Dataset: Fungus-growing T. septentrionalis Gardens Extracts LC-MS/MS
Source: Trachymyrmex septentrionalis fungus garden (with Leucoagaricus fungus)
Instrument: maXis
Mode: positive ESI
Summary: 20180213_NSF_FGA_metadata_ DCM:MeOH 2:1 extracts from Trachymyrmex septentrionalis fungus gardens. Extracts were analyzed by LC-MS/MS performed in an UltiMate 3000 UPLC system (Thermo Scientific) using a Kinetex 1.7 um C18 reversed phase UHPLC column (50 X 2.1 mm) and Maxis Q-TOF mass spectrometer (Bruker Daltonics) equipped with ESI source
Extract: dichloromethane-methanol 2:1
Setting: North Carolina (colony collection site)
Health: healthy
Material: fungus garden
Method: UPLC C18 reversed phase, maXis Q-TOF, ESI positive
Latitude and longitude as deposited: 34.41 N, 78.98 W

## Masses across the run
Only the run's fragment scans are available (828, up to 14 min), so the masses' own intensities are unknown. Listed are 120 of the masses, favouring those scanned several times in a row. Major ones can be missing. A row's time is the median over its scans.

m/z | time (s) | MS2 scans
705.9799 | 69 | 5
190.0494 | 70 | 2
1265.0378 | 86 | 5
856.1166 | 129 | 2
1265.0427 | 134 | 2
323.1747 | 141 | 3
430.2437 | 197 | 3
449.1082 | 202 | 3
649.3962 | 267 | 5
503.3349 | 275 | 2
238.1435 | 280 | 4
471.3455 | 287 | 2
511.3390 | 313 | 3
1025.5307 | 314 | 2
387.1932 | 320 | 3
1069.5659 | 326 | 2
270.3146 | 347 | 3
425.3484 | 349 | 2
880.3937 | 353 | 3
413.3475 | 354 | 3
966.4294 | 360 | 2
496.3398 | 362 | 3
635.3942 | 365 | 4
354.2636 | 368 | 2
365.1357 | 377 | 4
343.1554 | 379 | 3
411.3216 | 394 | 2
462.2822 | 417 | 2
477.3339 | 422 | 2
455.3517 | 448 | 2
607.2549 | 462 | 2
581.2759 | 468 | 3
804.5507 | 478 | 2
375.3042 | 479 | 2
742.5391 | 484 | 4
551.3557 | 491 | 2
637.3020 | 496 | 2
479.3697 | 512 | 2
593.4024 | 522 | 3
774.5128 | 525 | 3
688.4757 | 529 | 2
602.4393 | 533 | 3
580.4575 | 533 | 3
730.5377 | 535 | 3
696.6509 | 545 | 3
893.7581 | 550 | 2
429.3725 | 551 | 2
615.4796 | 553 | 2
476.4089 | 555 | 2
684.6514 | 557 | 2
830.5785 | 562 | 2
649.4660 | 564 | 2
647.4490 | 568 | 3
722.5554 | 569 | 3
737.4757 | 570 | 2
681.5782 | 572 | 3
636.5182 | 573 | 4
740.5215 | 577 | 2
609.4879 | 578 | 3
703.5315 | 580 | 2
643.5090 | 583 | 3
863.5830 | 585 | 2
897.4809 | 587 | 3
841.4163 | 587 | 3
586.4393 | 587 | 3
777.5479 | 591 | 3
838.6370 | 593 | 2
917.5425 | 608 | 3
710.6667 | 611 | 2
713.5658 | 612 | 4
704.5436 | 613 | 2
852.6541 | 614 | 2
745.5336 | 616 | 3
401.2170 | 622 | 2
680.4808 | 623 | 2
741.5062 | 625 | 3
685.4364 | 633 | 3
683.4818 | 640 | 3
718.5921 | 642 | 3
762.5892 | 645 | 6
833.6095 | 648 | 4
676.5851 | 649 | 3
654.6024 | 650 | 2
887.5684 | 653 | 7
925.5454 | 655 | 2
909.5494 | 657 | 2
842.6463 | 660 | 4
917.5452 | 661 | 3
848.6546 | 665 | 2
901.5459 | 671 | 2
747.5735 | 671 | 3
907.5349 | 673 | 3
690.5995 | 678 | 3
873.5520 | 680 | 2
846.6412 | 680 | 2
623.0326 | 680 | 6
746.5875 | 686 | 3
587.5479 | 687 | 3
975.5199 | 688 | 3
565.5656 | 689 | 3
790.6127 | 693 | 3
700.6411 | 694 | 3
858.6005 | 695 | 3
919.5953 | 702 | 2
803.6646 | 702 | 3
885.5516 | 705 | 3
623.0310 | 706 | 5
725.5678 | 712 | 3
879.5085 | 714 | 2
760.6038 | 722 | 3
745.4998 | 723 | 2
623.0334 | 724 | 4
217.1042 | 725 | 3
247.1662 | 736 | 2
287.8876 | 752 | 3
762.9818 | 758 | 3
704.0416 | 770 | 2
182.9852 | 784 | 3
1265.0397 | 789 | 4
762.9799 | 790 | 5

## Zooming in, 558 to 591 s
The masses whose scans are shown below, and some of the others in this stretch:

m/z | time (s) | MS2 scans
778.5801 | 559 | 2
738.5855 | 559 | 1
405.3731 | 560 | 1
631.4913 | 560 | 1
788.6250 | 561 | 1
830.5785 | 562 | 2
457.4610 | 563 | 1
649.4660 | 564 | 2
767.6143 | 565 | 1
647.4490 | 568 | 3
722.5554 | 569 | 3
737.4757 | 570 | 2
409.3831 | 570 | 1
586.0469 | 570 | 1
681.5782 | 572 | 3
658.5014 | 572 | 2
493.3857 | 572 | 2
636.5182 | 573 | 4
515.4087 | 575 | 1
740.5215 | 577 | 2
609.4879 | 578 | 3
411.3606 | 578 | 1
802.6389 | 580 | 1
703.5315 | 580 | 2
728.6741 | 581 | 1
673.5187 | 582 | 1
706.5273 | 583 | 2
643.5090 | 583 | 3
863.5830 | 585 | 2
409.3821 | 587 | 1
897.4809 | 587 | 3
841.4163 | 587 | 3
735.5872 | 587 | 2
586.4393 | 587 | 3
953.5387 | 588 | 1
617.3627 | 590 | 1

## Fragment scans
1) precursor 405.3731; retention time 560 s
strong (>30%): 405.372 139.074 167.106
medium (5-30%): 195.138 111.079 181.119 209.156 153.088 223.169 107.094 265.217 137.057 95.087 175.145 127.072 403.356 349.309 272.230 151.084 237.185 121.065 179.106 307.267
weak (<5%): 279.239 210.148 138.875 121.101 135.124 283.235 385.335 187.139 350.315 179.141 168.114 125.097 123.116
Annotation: Tentative formulas, best first: C27H49O2+ 0.56. If C27H49O2+: assigned ions: 349.309 C23H41O2+, 265.217 C17H29O2+, 237.185 C15H25O2+, 223.169 C14H23O2+, 195.138 C12H19O2+, 179.106 C11H15O2+, 167.106 C10H15O2+, 139.074 C8H11O2+, 125.097 C8H13O+, 123.116 C9H15+, 121.101 C9H13+, 121.065 C8H9O+.

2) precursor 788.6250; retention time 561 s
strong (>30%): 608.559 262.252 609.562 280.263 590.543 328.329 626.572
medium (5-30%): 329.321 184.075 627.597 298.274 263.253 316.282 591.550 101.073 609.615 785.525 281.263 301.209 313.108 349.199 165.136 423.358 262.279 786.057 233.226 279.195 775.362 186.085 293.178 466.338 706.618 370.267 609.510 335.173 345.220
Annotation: Likely formula C44H85NO10 ([M+H]+, ion C44H86NO10+).
Peaks:
184.075 = C12H10NO+
233.226 = C17H29+
262.252 = C18H32N+
279.195 = C17H27O3+
280.263 = C18H34NO+
293.178 = C20H23NO+•
298.274 = C18H36NO2+
329.321 = C24H41+
345.220 = C25H29O+
349.199 = C20H29O5+
370.267 = C28H34+•
466.338 = C23H48NO8+
590.543 = C42H70O+•
591.550 = C42H71O+
608.559 = C38H74NO4+ (loss of C6H12O6)
609.510 = C37H69O6+ (loss of C7H17NO4)
609.615 = C40H81O3+ (loss of C4H5NO7)
626.572 = C38H76NO5+ (loss of C6H10O5)
706.618 = C40H84NO8+ (loss of C4H2O2)

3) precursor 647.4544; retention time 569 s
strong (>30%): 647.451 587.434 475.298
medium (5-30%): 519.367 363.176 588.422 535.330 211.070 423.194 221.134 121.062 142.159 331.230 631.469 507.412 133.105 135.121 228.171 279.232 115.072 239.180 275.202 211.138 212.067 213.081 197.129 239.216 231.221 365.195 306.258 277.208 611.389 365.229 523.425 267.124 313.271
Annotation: Losses from the precursor: C2H4O2 to 587.434. By mass alone: 142.159 C9H20N+.

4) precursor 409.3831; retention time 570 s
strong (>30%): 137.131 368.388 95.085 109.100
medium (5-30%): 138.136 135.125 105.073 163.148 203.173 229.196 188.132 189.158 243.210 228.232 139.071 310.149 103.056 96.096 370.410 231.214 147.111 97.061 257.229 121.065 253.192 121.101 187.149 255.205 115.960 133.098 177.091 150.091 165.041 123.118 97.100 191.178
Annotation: Ion formula probably C30H49+.

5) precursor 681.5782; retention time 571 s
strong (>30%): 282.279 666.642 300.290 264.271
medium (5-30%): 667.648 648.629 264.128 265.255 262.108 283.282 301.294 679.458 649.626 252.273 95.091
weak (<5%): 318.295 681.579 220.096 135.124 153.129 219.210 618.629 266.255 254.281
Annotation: Likely formula C40H76N2O6 ([M+H]+, ion C40H77N2O6+). This scan alone may not settle the call.
Peaks:
153.129 = C10H17O+
219.210 = C16H27+
220.096 = C12H14NO3+
262.108 = C14H16NO4+
264.271 = C18H34N+
265.255 = C18H33O+
282.279 = C18H36NO+
300.290 = C18H38NO2+
681.579 = precursor
Candidates for C40H76N2O6 [M+H]+, with the chance of each:
CCCCCCCCCCCCCC(CC(=O)NC(CCCN)C(=O)O)OC(=O)C(O)CCCCCCCCC1CC1CCCCCC 28%
CCCCCCCCCCCCCC(CC(=O)NC(CCCN)C(=O)O)OC(=O)CC(O)CCCCCCCC1CC1CCCCCC 19%
something else 53%

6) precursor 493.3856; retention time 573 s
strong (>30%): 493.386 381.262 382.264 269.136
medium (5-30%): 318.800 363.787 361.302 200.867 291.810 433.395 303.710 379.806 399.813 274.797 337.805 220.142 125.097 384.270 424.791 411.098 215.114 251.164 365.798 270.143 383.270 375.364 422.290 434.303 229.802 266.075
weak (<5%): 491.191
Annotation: Ion formula probably C28H54NaO5+. This scan alone may not settle the call.

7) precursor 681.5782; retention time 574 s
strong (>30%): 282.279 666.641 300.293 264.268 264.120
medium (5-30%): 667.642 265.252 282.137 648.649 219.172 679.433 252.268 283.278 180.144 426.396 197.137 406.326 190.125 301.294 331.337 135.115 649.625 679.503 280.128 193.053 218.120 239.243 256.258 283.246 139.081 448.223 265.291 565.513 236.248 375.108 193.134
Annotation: Ion formula probably C40H77N2O6+.

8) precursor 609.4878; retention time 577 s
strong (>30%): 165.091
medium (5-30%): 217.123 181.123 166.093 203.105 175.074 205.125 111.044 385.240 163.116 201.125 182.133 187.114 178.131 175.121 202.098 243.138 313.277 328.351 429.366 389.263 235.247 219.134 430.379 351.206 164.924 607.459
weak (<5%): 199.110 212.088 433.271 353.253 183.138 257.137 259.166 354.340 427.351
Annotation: Ion formula probably C40H65O4+.
Peaks:
111.044 = C6H7O2+
165.091 = C10H13O2+
175.074 = C11H11O2+
181.123 = C11H17O2+
183.138 = C11H19O2+
217.123 = C14H17O2+
243.138 = C16H19O2+
385.240 = C24H33O4+

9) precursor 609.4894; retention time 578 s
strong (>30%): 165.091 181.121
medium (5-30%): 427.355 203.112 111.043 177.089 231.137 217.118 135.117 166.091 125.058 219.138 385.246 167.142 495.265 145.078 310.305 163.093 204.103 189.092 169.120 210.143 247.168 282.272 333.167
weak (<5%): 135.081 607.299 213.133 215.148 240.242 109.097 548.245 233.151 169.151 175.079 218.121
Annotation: Ion formula probably C40H65O4+.
Peaks:
111.043 = C6H7O2+
135.081 = C9H11O+
135.117 = C10H15+
165.091 = C10H13O2+
167.142 = C11H19O+
189.092 = C12H13O2+
219.138 = C14H19O2+
231.137 = C15H19O2+
247.168 = C16H23O2+
427.355 = C29H47O2+ (loss of C11H18O2)

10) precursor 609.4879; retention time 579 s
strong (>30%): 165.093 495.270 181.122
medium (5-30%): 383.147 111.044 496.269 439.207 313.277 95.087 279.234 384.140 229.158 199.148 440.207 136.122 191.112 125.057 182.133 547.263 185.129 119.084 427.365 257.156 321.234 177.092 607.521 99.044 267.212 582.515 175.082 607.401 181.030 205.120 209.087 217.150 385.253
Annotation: Ion formula probably C40H65O4+. Some main peaks are unassigned, so the spectrum may be mixed.

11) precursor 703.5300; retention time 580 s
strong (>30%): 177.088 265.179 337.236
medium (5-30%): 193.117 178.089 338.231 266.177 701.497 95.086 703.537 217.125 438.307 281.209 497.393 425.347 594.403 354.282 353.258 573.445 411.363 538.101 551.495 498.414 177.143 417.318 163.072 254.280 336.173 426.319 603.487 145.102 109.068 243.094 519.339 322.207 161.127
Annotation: By mass alone: 145.102 C11H13+, 95.086 C7H11+.

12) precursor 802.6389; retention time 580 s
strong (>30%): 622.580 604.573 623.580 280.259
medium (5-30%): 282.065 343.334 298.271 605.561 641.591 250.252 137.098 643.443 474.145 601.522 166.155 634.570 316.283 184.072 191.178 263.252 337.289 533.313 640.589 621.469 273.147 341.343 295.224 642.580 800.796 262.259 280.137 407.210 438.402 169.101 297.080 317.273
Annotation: Probably HexCer 39:1;O4, C45H87NO10, as [M+H]+. This scan alone may not settle the call.
Peaks:
169.101 = C13H13+
191.178 = C14H23+
250.252 = C17H32N+
273.147 = C17H21O3+
297.080 = C10H17O10+
316.283 = C18H38NO3+
317.273 = C21H35NO+•
337.289 = C25H37+
341.343 = C22H45O2+
343.334 = C25H43+
622.580 = C39H76NO4+ (loss of C6H12O6)
623.580 = C43H75O2+
634.570 = C44H74O2+•
640.589 = C39H78NO5+ (loss of C6H10O5)
641.591 = C43H77O3+

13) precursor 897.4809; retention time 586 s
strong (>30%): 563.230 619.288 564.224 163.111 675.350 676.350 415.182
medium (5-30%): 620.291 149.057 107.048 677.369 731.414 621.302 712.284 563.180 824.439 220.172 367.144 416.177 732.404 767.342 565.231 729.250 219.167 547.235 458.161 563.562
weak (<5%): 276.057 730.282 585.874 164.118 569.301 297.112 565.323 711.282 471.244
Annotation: Ion formula probably C53H69O12+.
Peaks:
107.048 = C7H7O+
163.111 = C11H15O+
297.112 = C18H17O4+
415.182 = C16H31O12+
471.244 = C20H39O12+
547.235 = C32H35O8+
563.230 = C32H35O9+
564.224 = C28H36O12+•
565.231 = C28H37O12+
565.323 = C27H49O12+
569.301 = C40H41O3+
619.288 = C36H43O9+
621.302 = C36H45O9+
675.350 = C40H51O9+
676.350 = C36H52O12+•
677.369 = C40H53O9+
711.282 = C41H43O11+ (loss of C12H26O)
767.342 = C45H51O11+ (loss of C8H18O)
Candidates for C53H68O12 [M+H]+, with the chance of each:
CC(C)(C)c1cc(CCC(=O)OCC(COC(=O)CCc2ccc(O)cc2)(COC(=O)CCc2ccc(O)cc2)COC(=O)CCc2cc(C(C)(C)C)c(O)c(C(C)(C)C)c2)ccc1O (in silico) 14%
something else 86%

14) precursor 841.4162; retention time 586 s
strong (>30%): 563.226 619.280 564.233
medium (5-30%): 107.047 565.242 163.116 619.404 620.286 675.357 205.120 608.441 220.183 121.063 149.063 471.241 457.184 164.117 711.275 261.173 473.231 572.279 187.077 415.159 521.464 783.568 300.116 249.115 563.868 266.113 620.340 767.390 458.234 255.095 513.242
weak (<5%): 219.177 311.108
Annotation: Ion formula probably C49H61O12+. This scan alone may not settle the call.
Peaks:
220.183 = C15H24O+•
311.108 = C22H15O2+
415.159 = C19H27O10+
457.184 = C25H29O8+
473.231 = C30H33O5+
513.242 = C36H33O3+
563.226 = C32H35O9+
564.233 = C32H36O9+•
565.242 = C32H37O9+
619.280 = C32H43O12+
619.404 = C39H55O6+
675.357 = C40H51O9+ (loss of C9H10O3)
Candidates for C49H60O12 [M+H]+, with the chance of each:
CC(C)(C)c1cc(CCC(=O)OCC(COC(=O)CCc2ccc(O)cc2)(COC(=O)CCc2ccc(O)cc2)COC(=O)CCc2ccc(O)cc2)cc(C(C)(C)C)c1O 14%
something else 86%

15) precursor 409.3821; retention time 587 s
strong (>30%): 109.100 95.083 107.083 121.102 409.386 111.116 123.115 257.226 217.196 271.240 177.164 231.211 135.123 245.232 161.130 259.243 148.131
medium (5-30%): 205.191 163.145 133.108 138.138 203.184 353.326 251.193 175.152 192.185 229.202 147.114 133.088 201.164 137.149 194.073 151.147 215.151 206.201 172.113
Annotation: Ion formula probably C30H49+. Some main peaks are unassigned, so the spectrum may be mixed.

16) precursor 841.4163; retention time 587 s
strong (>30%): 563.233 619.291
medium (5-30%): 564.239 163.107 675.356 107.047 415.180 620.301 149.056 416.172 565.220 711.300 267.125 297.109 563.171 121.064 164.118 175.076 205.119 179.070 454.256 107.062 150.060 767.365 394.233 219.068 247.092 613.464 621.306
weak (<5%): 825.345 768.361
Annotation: Composition C49H61O12+; not identified further. Some main peaks are unassigned, so the spectrum may be mixed.

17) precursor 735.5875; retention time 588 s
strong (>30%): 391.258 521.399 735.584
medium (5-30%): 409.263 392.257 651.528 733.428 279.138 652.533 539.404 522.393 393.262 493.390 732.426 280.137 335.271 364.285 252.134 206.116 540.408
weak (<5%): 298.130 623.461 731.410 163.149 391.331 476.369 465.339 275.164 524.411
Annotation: Ion formula probably C43H79N2O7+.
Peaks:
163.149 = C12H19+
275.164 = C17H23O3+
279.138 = C19H19O2+
298.130 = C14H20NO6+
364.285 = C22H38NO3+
391.258 = C22H35N2O4+
391.331 = C24H43N2O2+
392.257 = C26H34NO2+
493.390 = C30H53O5+
521.399 = C30H53N2O5+
539.404 = C30H55N2O6+ (loss of C13H24O)
623.461 = C35H63N2O7+ (loss of C8H16)
651.528 = C38H71N2O6+ (loss of C5H8O)
735.584 = precursor

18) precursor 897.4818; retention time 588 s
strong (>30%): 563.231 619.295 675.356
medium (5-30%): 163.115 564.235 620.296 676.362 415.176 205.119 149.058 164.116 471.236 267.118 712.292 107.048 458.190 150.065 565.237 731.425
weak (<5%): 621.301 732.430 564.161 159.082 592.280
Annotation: Ion formula probably C53H69O12+.
Peaks:
107.048 = C7H7O+
267.118 = C21H15+
415.176 = C23H27O7+
563.231 = C32H35O9+
619.295 = C36H43O9+
620.296 = C36H44O9+•
675.356 = C40H51O9+
676.362 = C40H52O9+•
Candidates for C53H68O12 [M+H]+, with the chance of each:
CC(C)(C)c1cc(CCC(=O)OCC(COC(=O)CCc2ccc(O)cc2)(COC(=O)CCc2ccc(O)cc2)COC(=O)CCc2cc(C(C)(C)C)c(O)c(C(C)(C)C)c2)ccc1O (in silico) 14%
something else 86%

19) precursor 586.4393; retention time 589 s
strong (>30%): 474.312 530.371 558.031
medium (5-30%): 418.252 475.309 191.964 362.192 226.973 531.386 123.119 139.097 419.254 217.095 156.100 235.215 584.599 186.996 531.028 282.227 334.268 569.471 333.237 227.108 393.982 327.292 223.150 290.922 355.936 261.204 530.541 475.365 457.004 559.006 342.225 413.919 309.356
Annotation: Ion formula probably C36H61NO3P+. This scan alone may not settle the call.

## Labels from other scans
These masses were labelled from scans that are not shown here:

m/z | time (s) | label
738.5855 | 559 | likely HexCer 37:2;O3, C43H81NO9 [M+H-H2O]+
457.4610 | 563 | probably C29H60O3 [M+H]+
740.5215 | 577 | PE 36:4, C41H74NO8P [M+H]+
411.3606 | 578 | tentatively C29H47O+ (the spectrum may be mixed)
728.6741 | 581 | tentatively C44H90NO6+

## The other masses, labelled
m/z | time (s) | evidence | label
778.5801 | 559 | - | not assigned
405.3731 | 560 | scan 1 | not assigned
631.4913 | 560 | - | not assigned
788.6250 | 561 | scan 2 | probably C44H85NO10 [M+H]+
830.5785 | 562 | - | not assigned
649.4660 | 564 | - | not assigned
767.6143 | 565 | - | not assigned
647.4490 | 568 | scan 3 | not assigned
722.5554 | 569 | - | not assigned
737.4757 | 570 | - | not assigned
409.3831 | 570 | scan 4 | tentatively C30H49+
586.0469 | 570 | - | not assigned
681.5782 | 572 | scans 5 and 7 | probably C40H76N2O6 [M+H]+
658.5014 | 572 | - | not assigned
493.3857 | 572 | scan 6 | tentatively C28H54NaO5+
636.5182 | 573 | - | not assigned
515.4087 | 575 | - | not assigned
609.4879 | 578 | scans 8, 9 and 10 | tentatively C40H65O4+
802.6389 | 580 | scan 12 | likely HexCer 39:1;O4, C45H87NO10 [M+H]+
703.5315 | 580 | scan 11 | not assigned
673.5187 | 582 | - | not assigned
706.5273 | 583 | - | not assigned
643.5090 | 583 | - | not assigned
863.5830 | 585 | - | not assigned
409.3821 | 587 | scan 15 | tentatively C30H49+ (the spectrum may be mixed)
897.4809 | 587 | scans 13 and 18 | tentatively C53H69O12+
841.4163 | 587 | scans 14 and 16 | tentatively C49H61O12+
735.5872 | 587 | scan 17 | tentatively C43H79N2O7+
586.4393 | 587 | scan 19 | tentatively C36H61NO3P+
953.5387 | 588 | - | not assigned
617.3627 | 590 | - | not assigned